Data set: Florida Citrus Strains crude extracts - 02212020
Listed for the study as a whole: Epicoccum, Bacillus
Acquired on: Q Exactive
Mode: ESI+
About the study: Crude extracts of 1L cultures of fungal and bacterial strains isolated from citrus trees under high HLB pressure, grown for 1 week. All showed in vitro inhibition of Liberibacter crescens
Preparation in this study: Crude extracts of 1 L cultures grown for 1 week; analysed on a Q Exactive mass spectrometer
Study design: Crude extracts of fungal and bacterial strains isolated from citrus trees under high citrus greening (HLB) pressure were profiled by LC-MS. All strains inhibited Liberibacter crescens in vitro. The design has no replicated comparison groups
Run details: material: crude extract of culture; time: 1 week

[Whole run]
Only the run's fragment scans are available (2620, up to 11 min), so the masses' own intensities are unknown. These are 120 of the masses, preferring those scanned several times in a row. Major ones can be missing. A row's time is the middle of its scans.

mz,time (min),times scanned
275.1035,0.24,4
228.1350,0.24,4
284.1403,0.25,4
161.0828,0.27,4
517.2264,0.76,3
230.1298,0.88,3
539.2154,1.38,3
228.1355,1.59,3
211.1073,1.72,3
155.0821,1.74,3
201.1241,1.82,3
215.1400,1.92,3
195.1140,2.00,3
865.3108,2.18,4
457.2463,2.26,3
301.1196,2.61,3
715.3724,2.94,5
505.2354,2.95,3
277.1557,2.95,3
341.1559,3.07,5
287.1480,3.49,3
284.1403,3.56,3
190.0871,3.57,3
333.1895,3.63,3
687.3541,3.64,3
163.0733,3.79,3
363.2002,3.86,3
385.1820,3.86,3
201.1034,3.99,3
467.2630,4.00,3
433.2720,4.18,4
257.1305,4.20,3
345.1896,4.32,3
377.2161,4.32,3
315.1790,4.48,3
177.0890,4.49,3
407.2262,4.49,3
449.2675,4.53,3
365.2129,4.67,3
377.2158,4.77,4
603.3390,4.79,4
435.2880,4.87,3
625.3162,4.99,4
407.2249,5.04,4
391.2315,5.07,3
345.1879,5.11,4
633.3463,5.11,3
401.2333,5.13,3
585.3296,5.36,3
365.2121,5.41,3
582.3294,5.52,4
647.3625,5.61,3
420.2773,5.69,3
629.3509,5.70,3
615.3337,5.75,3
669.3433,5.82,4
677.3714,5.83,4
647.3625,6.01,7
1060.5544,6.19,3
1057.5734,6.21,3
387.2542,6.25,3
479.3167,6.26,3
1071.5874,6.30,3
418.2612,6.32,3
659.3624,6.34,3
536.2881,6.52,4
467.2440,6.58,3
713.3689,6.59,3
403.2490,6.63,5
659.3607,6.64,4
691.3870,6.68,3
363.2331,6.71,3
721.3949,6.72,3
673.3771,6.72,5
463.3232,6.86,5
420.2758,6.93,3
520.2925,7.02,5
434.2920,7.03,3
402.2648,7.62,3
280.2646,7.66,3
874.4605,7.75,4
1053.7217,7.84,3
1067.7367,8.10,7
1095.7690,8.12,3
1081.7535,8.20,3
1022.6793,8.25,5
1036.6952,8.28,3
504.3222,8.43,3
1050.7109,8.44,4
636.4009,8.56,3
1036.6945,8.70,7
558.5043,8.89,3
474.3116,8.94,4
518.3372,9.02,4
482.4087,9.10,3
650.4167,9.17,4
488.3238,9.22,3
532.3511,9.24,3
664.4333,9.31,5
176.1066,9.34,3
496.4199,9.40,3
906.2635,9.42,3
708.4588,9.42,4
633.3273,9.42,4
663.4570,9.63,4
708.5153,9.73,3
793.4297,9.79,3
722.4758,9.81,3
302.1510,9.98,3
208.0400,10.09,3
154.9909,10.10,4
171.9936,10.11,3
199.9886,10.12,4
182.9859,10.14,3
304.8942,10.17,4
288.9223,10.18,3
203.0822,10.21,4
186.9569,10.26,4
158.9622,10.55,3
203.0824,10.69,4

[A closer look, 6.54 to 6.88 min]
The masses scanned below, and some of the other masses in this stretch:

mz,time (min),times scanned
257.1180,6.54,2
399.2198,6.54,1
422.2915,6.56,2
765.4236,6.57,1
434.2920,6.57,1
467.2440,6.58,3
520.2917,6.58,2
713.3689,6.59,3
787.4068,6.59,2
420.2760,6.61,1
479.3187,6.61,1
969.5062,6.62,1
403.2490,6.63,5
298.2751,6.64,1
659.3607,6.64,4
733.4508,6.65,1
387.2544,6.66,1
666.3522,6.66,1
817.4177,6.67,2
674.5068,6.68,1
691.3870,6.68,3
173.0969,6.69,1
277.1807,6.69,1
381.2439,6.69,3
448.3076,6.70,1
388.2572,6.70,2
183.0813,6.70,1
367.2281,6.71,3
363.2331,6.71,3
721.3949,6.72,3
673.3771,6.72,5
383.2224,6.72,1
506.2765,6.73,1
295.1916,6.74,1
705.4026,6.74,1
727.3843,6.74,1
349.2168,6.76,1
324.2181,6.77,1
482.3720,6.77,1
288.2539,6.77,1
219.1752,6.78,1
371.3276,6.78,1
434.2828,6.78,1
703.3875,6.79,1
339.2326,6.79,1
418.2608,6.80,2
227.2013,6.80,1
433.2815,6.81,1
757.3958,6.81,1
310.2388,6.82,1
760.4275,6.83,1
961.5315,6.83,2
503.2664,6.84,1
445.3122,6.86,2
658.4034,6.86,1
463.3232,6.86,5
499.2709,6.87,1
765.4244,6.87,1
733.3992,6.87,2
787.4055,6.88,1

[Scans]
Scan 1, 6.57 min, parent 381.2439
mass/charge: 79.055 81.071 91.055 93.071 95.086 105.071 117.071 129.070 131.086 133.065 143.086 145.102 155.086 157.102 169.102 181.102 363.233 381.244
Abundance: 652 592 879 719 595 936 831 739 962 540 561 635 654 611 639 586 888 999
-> Composition C25H33O3+; not identified further. Estimated probability 0.96.
Assigned peaks: 79.055: C6H7+; 81.071: C6H9+; 91.055: C7H7+; 93.071: C7H9+; 95.086: C7H11+; 105.071: C8H9+; 117.071: C9H9+; 129.070: C10H9+; 131.086: C10H11+; 133.065: C9H9O+; 143.086: C11H11+; 145.102: C11H13+; 155.086: C12H11+; 157.102: C12H13+; 169.102: C13H13+; 181.102: C14H13+; 363.233: C25H31O2+ (loss of H2O); 381.244: C25H33O3+ (precursor)

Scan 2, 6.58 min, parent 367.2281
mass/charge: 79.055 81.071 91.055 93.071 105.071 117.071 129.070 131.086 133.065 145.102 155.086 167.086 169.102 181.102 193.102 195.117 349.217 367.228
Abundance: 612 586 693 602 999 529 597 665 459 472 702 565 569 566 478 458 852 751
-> Composition C24H31O3+; not identified further. Estimated probability 1.00.
Assigned peaks: 79.055: C6H7+; 81.071: C6H9+; 91.055: C7H7+; 93.071: C7H9+; 105.071: C8H9+; 117.071: C9H9+; 129.070: C10H9+; 131.086: C10H11+; 133.065: C9H9O+; 145.102: C11H13+; 155.086: C12H11+; 167.086: C13H11+; 169.102: C13H13+; 181.102: C14H13+; 193.102: C15H13+; 195.117: C15H15+; 349.217: C24H29O2+ (loss of H2O); 367.228: C24H31O3+ (precursor)

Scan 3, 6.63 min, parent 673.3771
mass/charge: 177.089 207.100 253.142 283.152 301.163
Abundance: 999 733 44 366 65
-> Candidate ion formulas, none certain: C32H58NaO13+ 0.25; C36H58NaO8S+ 0.14. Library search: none.

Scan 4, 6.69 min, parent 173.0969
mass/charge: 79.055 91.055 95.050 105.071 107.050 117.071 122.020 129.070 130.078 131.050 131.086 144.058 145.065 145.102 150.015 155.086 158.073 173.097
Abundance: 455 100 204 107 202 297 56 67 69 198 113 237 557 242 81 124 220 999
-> Composition C12H13O+; not identified further. Estimated probability 1.00.
Assigned peaks: 79.055: C6H7+ (loss of C6H6O); 91.055: C7H7+ (loss of C5H6O); 95.050: C6H7O+ (loss of C6H6); 105.071: C8H9+ (loss of C4H4O); 107.050: C7H7O+ (loss of C5H6); 117.071: C9H9+ (loss of C3H4O); 129.070: C10H9+ (loss of C2H4O); 130.078: C10H10+•; 131.050: C9H7O+ (loss of C3H6); 131.086: C10H11+ (loss of C2H2O); 144.058: C10H8O+•; 145.065: C10H9O+ (loss of C2H4); 145.102: C11H13+ (loss of CO); 155.086: C12H11+ (loss of H2O); 158.073: C11H10O+•; 173.097: C12H13O+ (precursor)

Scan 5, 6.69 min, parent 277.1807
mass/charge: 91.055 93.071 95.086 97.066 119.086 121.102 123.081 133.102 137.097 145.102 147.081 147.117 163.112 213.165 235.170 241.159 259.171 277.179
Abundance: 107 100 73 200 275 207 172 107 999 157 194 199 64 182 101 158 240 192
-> Composition C17H25O3+; not identified further. Estimated probability 0.99.
Assigned peaks: 91.055: C7H7+; 93.071: C7H9+; 95.086: C7H11+; 97.066: C6H9O+; 119.086: C9H11+; 121.102: C9H13+; 123.081: C8H11O+; 133.102: C10H13+; 137.097: C9H13O+; 145.102: C11H13+; 147.081: C10H11O+; 147.117: C11H15+; 163.112: C11H15O+; 213.165: C16H21+ (loss of CH2O2 + H2O); 235.170: C15H23O2+ (loss of C2H2O); 241.159: C17H21O+ (loss of 2 H2O); 259.171: C17H23O2+ (loss of H2O); 277.179: C17H25O3+ (precursor)

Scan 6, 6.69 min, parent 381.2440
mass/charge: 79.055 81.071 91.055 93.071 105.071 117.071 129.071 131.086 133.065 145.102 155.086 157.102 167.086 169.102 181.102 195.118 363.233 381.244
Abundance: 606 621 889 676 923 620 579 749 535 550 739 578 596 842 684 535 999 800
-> Composition C25H33O3+; not identified further. Estimated probability 0.97.
Assigned peaks: 79.055: C6H7+; 81.071: C6H9+; 91.055: C7H7+; 93.071: C7H9+; 105.071: C8H9+; 117.071: C9H9+; 129.071: C10H9+; 131.086: C10H11+; 133.065: C9H9O+; 145.102: C11H13+; 155.086: C12H11+; 157.102: C12H13+; 167.086: C13H11+; 169.102: C13H13+; 181.102: C14H13+; 195.118: C15H15+; 363.233: C25H31O2+ (loss of H2O); 381.244: C25H33O3+ (precursor)

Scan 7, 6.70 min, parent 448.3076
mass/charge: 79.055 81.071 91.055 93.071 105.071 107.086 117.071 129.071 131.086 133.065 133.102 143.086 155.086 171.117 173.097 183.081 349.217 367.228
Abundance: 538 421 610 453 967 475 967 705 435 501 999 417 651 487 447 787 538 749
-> Ion C26H42NO5+, likely [M+NH4]+ of C26H38O5; structure open. Estimated probability 0.98.
Assigned peaks: 79.055: C6H7+; 81.071: C6H9+; 91.055: C7H7+; 93.071: C7H9+; 105.071: C8H9+; 107.086: C8H11+; 117.071: C9H9+; 129.071: C10H9+; 131.086: C10H11+; 133.065: C9H9O+; 133.102: C10H13+; 143.086: C11H11+; 155.086: C12H11+; 171.117: C13H15+; 173.097: C12H13O+; 183.081: C13H11O+; 349.217: C24H29O2+; 367.228: C24H31O3+

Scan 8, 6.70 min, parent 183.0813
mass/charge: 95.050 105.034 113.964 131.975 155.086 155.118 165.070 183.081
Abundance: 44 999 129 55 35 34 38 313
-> Composition C13H11O+; not identified further. Estimated probability 0.98. Class: Benzene and substituted derivatives.
Assigned peaks: 95.050: C6H7O+ (loss of C7H4); 105.034: C7H5O+ (loss of C6H6); 183.081: C13H11O+ (precursor)

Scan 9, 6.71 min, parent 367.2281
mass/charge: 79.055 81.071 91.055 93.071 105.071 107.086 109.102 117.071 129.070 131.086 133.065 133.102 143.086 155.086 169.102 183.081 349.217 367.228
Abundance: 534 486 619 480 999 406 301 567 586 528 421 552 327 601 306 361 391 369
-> Composition C24H31O3+; not identified further. Estimated probability 1.00.
Assigned peaks: 79.055: C6H7+; 81.071: C6H9+; 91.055: C7H7+; 93.071: C7H9+; 105.071: C8H9+; 107.086: C8H11+; 109.102: C8H13+; 117.071: C9H9+; 129.070: C10H9+; 131.086: C10H11+; 133.065: C9H9O+; 133.102: C10H13+; 143.086: C11H11+; 155.086: C12H11+; 169.102: C13H13+; 183.081: C13H11O+; 349.217: C24H29O2+ (loss of H2O); 367.228: C24H31O3+ (precursor)

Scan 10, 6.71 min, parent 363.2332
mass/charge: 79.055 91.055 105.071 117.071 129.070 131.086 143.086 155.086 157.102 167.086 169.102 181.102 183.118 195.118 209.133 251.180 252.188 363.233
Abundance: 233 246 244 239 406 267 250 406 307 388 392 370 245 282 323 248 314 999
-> Composition C25H31O2+; not identified further. Estimated probability 0.98.
Assigned peaks: 79.055: C6H7+; 91.055: C7H7+; 105.071: C8H9+; 117.071: C9H9+; 129.070: C10H9+; 131.086: C10H11+; 143.086: C11H11+; 155.086: C12H11+; 157.102: C12H13+; 167.086: C13H11+; 169.102: C13H13+; 181.102: C14H13+; 183.118: C14H15+; 195.118: C15H15+; 209.133: C16H17+; 251.180: C19H23+; 252.188: C19H24+•; 363.233: C25H31O2+ (precursor)

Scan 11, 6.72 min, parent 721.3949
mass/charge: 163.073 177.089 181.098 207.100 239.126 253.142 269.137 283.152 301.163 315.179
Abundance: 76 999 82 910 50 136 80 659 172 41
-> Candidate ion formulas, none certain: C40H58NaO10+ 0.44. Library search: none.

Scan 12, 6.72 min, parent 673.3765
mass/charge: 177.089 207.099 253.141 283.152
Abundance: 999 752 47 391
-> Candidate ion formulas, none certain: C36H58NaO8S+ 0.17. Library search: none.

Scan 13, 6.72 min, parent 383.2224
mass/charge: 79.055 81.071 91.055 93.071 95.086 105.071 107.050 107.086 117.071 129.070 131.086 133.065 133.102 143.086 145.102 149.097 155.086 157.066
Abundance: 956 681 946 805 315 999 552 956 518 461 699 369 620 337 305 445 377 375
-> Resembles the [M+H]+ spectrum of Bufarenogin (CC12CCC(O)CC1CCC1C2C(=O)C(O)C2(C)C(c3ccc(=O)oc3)CCC12O, m/z 417.2272); the precursor differs by -H2O2. Likely C24H30O4, observed as [M+H]+. Reads as H2O2 fewer. The link is tentative.
Assigned peaks: 79.055: C6H7+; 81.071: C6H9+; 91.055: C7H7+; 93.071: C7H9+; 95.086: C7H11+; 105.071: C8H9+; 107.050: C7H7O+; 107.086: C8H11+; 117.071: C9H9+; 129.070: C10H9+; 131.086: C10H11+; 133.065: C9H9O+; 133.102: C10H13+; 143.086: C11H11+; 145.102: C11H13+; 149.097: C10H13O+; 155.086: C12H11+

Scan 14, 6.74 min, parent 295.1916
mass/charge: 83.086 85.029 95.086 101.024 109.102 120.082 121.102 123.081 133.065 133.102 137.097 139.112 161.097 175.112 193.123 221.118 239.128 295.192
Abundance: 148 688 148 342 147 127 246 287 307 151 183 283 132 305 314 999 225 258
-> C17H26O4, [M+H]+: 6-Gingerol or an isomer (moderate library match). CCCCCC(O)CC(=O)CCc1ccc(O)c(OC)c1 Could also be COc1ccc(CC(=O)OCCCCCCCCO)cc1. Compound class: Benzenoids > Phenols.
Assigned peaks: 85.029: C4H5O2+; 101.024: C4H5O3+; 121.102: C9H13+; 139.112: C9H15O+; 175.112: C12H15O+; 193.123: C12H17O2+; 221.118: C13H17O3+ (loss of C4H10O); 239.128: C13H19O4+ (loss of C4H8); 295.192: C17H27O4+ (precursor)

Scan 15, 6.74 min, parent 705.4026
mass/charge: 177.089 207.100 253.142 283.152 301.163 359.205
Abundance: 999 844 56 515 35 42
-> Candidate ion formulas, none certain: C40H58NaO9+ 0.08. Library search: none.

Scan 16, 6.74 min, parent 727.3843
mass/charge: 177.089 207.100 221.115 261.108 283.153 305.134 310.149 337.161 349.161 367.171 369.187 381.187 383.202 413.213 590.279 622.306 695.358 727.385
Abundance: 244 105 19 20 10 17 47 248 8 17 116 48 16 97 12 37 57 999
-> Tentative composition C27H52N12NaO10+. Estimated probability 0.52.
Assigned peaks: 695.358: C26H48N12NaO9+ (loss of CH4O); 727.385: C27H52N12NaO10+ (precursor)
Possible structures for C27H52N12O10 [M+Na]+ (probability): COCN(COC)c1nc(N(COC)COC)nc(N(COC)CN(COC)c2nc(N(COC)COC)nc(N(COC)COC)n2)n1, p=0.46; not listed, p=0.54

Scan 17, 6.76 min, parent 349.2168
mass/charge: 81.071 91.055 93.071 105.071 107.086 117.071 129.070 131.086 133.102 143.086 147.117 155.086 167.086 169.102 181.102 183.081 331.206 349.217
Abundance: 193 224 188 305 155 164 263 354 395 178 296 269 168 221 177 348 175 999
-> Composition C24H29O2+; not identified further. Estimated probability 0.99.
Assigned peaks: 81.071: C6H9+; 91.055: C7H7+; 93.071: C7H9+; 105.071: C8H9+; 107.086: C8H11+; 117.071: C9H9+; 129.070: C10H9+; 131.086: C10H11+; 133.102: C10H13+; 143.086: C11H11+; 147.117: C11H15+; 155.086: C12H11+; 167.086: C13H11+; 169.102: C13H13+; 181.102: C14H13+; 183.081: C13H11O+; 331.206: C24H27O+ (loss of H2O); 349.217: C24H29O2+ (precursor)

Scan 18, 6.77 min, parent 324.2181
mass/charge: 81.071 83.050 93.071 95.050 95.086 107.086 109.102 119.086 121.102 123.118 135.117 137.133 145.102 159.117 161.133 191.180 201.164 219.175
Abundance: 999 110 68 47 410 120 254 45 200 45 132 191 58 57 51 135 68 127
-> Composition C18H30NO4+; not identified further. Estimated probability 1.00. Class: Prenol lipids.
Assigned peaks: 81.071: C6H9+; 83.050: C5H7O+; 93.071: C7H9+; 95.050: C6H7O+; 95.086: C7H11+; 107.086: C8H11+; 109.102: C8H13+; 119.086: C9H11+; 121.102: C9H13+; 123.118: C9H15+; 135.117: C10H15+; 137.133: C10H17+; 145.102: C11H13+; 159.117: C12H15+; 161.133: C12H17+; 191.180: C14H23+; 201.164: C15H21+; 219.175: C15H23O+

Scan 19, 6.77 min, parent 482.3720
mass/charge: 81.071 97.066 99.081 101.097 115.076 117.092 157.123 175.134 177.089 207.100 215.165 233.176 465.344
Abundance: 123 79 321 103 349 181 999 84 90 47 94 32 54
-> Ion C24H52NO8+, likely [M+NH4]+ of C24H48O8; structure open. Estimated probability 0.99.
Assigned peaks: 81.071: C6H9+; 97.066: C6H9O+; 99.081: C6H11O+; 101.097: C6H13O+; 115.076: C6H11O2+; 117.092: C6H13O2+; 157.123: C9H17O2+; 175.134: C9H19O3+; 215.165: C12H23O3+; 465.344: C24H49O8+ (loss of NH3)
Possible structures for C24H48O8 [M+NH4]+ (probability): C=CCOCC(C)OCC(C)OCC(C)OCC(C)OCC(C)OCC(C)OCC(C)O (in silico), p=0.16; 1,5,9,13,17,21,25,29-octaoxacyclodotriacontane, C1COCCCOCCCOCCCOCCCOCCCOCCCOCCCOC1, p=0.05; CCC(C)(C)C(=O)OCCCOCCCOCCCOCCCOCCCOCCCO, p=0.05; not listed, p=0.74

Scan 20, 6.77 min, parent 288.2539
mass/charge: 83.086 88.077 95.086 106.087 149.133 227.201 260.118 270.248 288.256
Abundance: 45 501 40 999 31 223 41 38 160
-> Formula C16H33NO3, ion [M+H]+. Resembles Lauryl diethanolamide (CCCCCCCCCCCC(=O)N(CCO)CCO) but not peak for peak; possibly an isomer. Branching and double-bond position are not determined by this spectrum. (Lipids and lipid-like molecules > Fatty Acyls).
Assigned peaks: 83.086: C6H11+; 88.077: C4H10NO+; 95.086: C7H11+; 106.087: C4H12NO2+; 227.201: C14H27O2+ (loss of C2H7NO); 288.256: C16H34NO3+ (precursor)

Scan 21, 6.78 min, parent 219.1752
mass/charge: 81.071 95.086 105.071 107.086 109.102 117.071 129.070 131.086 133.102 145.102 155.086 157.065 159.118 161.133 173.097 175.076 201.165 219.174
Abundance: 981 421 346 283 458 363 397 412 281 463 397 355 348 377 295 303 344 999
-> Losses from the precursor: H2O to 201.165. Candidate ion formulas, none certain: C15H23O+ 0.92. If C15H23O+: assigned ions: 201.165 C15H21+, 161.133 C12H17+, 159.118 C12H15+, 145.102 C11H13+, 133.102 C10H13+, 131.086 C10H11+, 117.071 C9H9+, 109.102 C8H13+, 107.086 C8H11+, 105.071 C8H9+, 95.086 C7H11+, 81.071 C6H9+. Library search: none.

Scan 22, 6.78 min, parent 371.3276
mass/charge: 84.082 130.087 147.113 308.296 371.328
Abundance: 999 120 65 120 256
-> Composition C21H43N2O3+; not identified further. Estimated probability 1.00. Class: Carboxylic acids and derivatives.
Assigned peaks: 84.082: C5H10N+; 130.087: C6H12NO2+; 147.113: C6H15N2O2+; 308.296: C20H38NO+ (loss of CH5NO2); 371.328: C21H43N2O3+ (precursor)

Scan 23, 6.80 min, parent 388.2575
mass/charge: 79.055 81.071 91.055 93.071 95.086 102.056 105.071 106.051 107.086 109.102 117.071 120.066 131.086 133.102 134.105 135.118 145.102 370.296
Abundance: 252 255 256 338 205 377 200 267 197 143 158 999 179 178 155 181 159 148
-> Low-mass fragments fit 145.102 C11H13+, 135.118 C10H15+, 133.102 C10H13+, 131.086 C10H11+, 120.066 C4H10NO3+, 117.071 C9H9+, 109.102 C8H13+, 107.086 C8H11+, 106.051 C3H8NO3+, 105.071 C8H9+, 102.056 C4H8NO2+, 95.086 C7H11+, 93.071 C7H9+, 91.055 C7H7+, 81.071 C6H9+, 79.055 C6H7+. Commonly read as 91.055 (benzyl or tropylium), though other structures fit. Formula: undetermined. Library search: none.

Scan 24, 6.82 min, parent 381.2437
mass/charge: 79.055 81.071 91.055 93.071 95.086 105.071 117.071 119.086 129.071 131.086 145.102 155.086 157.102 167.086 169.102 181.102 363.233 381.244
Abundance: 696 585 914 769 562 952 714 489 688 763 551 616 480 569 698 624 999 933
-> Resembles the [M+H-2H2O]+ spectrum of Iloprost (CC#CCC(C)C(O)C=CC1C(O)CC2CC(=CCCCC(=O)O)CC21, m/z 325.2162); the precursor differs by +C3H4O. Ion formula C25H33O3+. The scaffold is a hypothesis.
Assigned peaks: 79.055: C6H7+; 81.071: C6H9+; 91.055: C7H7+; 93.071: C7H9+; 95.086: C7H11+; 105.071: C8H9+; 117.071: C9H9+; 119.086: C9H11+; 129.071: C10H9+; 131.086: C10H11+; 145.102: C11H13+; 155.086: C12H11+; 157.102: C12H13+; 167.086: C13H11+; 169.102: C13H13+; 181.102: C14H13+; 363.233: C25H31O2+ (loss of H2O); 381.244: C25H33O3+ (precursor)

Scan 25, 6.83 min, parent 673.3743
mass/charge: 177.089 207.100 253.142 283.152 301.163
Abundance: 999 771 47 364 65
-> Candidate ion formulas, none certain: C39H54NaO8+ 0.19. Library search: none.

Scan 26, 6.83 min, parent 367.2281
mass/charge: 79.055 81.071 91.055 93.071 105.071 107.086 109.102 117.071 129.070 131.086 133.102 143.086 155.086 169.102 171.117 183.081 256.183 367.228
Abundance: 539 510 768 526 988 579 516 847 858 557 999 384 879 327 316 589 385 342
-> Composition C24H31O3+; not identified further. Estimated probability 1.00.
Assigned peaks: 79.055: C6H7+; 81.071: C6H9+; 91.055: C7H7+; 93.071: C7H9+; 105.071: C8H9+; 107.086: C8H11+; 109.102: C8H13+; 117.071: C9H9+; 129.070: C10H9+; 131.086: C10H11+; 133.102: C10H13+; 143.086: C11H11+; 155.086: C12H11+; 169.102: C13H13+; 171.117: C13H15+; 183.081: C13H11O+; 256.183: C18H24O+•; 367.228: C24H31O3+ (precursor)

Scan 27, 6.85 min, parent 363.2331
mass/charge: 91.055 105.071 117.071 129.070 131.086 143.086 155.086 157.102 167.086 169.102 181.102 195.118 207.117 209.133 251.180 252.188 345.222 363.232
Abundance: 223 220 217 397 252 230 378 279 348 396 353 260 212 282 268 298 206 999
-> Composition C25H31O2+; not identified further. Estimated probability 0.98.
Assigned peaks: 91.055: C7H7+; 105.071: C8H9+; 117.071: C9H9+; 129.070: C10H9+; 131.086: C10H11+; 143.086: C11H11+; 155.086: C12H11+; 157.102: C12H13+; 167.086: C13H11+; 169.102: C13H13+; 181.102: C14H13+; 195.118: C15H15+; 207.117: C16H15+; 209.133: C16H17+; 251.180: C19H23+; 252.188: C19H24+•; 345.222: C25H29O+ (loss of H2O); 363.232: C25H31O2+ (precursor)

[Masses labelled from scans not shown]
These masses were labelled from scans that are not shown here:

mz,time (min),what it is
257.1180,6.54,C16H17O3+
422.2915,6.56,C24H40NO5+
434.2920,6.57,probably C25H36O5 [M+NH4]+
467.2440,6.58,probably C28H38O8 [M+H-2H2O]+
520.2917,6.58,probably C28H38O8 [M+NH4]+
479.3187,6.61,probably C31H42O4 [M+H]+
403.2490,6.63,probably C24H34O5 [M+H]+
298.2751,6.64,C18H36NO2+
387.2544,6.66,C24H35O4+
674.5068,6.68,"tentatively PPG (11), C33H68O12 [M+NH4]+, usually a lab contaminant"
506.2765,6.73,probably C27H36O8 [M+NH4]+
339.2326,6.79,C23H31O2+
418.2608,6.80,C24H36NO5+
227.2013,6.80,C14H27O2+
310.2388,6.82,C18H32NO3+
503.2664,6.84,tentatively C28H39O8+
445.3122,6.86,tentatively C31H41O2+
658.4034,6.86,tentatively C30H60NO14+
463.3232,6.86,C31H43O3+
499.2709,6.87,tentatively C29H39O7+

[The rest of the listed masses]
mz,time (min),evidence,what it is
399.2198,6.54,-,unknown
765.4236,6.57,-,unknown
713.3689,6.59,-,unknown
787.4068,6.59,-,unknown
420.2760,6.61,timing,probably [M+NH4]+ of the molecule that gives 403.2490 (C24H34O5)
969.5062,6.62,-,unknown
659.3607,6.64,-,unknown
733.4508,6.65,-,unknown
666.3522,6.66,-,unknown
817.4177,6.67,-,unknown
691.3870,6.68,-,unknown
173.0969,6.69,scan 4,C12H13O+
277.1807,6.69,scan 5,C17H25O3+
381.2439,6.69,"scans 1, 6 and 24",C25H33O3+
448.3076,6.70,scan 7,probably C26H38O5 [M+NH4]+
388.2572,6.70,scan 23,unknown
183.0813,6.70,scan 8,C13H11O+
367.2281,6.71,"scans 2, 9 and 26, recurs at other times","C24H31O3+ (perhaps background, or a peak's tail)"
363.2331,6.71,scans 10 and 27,C25H31O2+
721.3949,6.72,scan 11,unknown
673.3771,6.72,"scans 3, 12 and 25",unknown
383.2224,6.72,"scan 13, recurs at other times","probably C24H30O4 [M+H]+ (perhaps background, or a peak's tail)"
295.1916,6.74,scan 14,"tentatively 6-Gingerol or an isomer, C17H26O4 [M+H]+"
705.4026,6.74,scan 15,unknown
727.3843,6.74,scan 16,tentatively C27H52N12NaO10+
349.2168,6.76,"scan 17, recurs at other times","C24H29O2+ (perhaps background, or a peak's tail)"
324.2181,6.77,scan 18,C18H30NO4+
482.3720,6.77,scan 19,probably C24H48O8 [M+NH4]+
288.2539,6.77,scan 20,"tentatively Lauryl diethanolamide or an isomer, C16H33NO3 [M+H]+, usually a lab contaminant"
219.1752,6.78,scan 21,unknown
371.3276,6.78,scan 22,C21H43N2O3+
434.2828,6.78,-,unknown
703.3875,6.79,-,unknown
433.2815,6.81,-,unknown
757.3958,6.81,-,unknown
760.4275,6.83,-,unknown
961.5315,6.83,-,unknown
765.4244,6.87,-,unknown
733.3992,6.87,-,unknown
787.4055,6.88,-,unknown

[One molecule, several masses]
- At 6.63 min, 2 masses probably come from one molecule, C24H34O5: 403.2490 [M+H]+ and 420.2760 [M+NH4]+.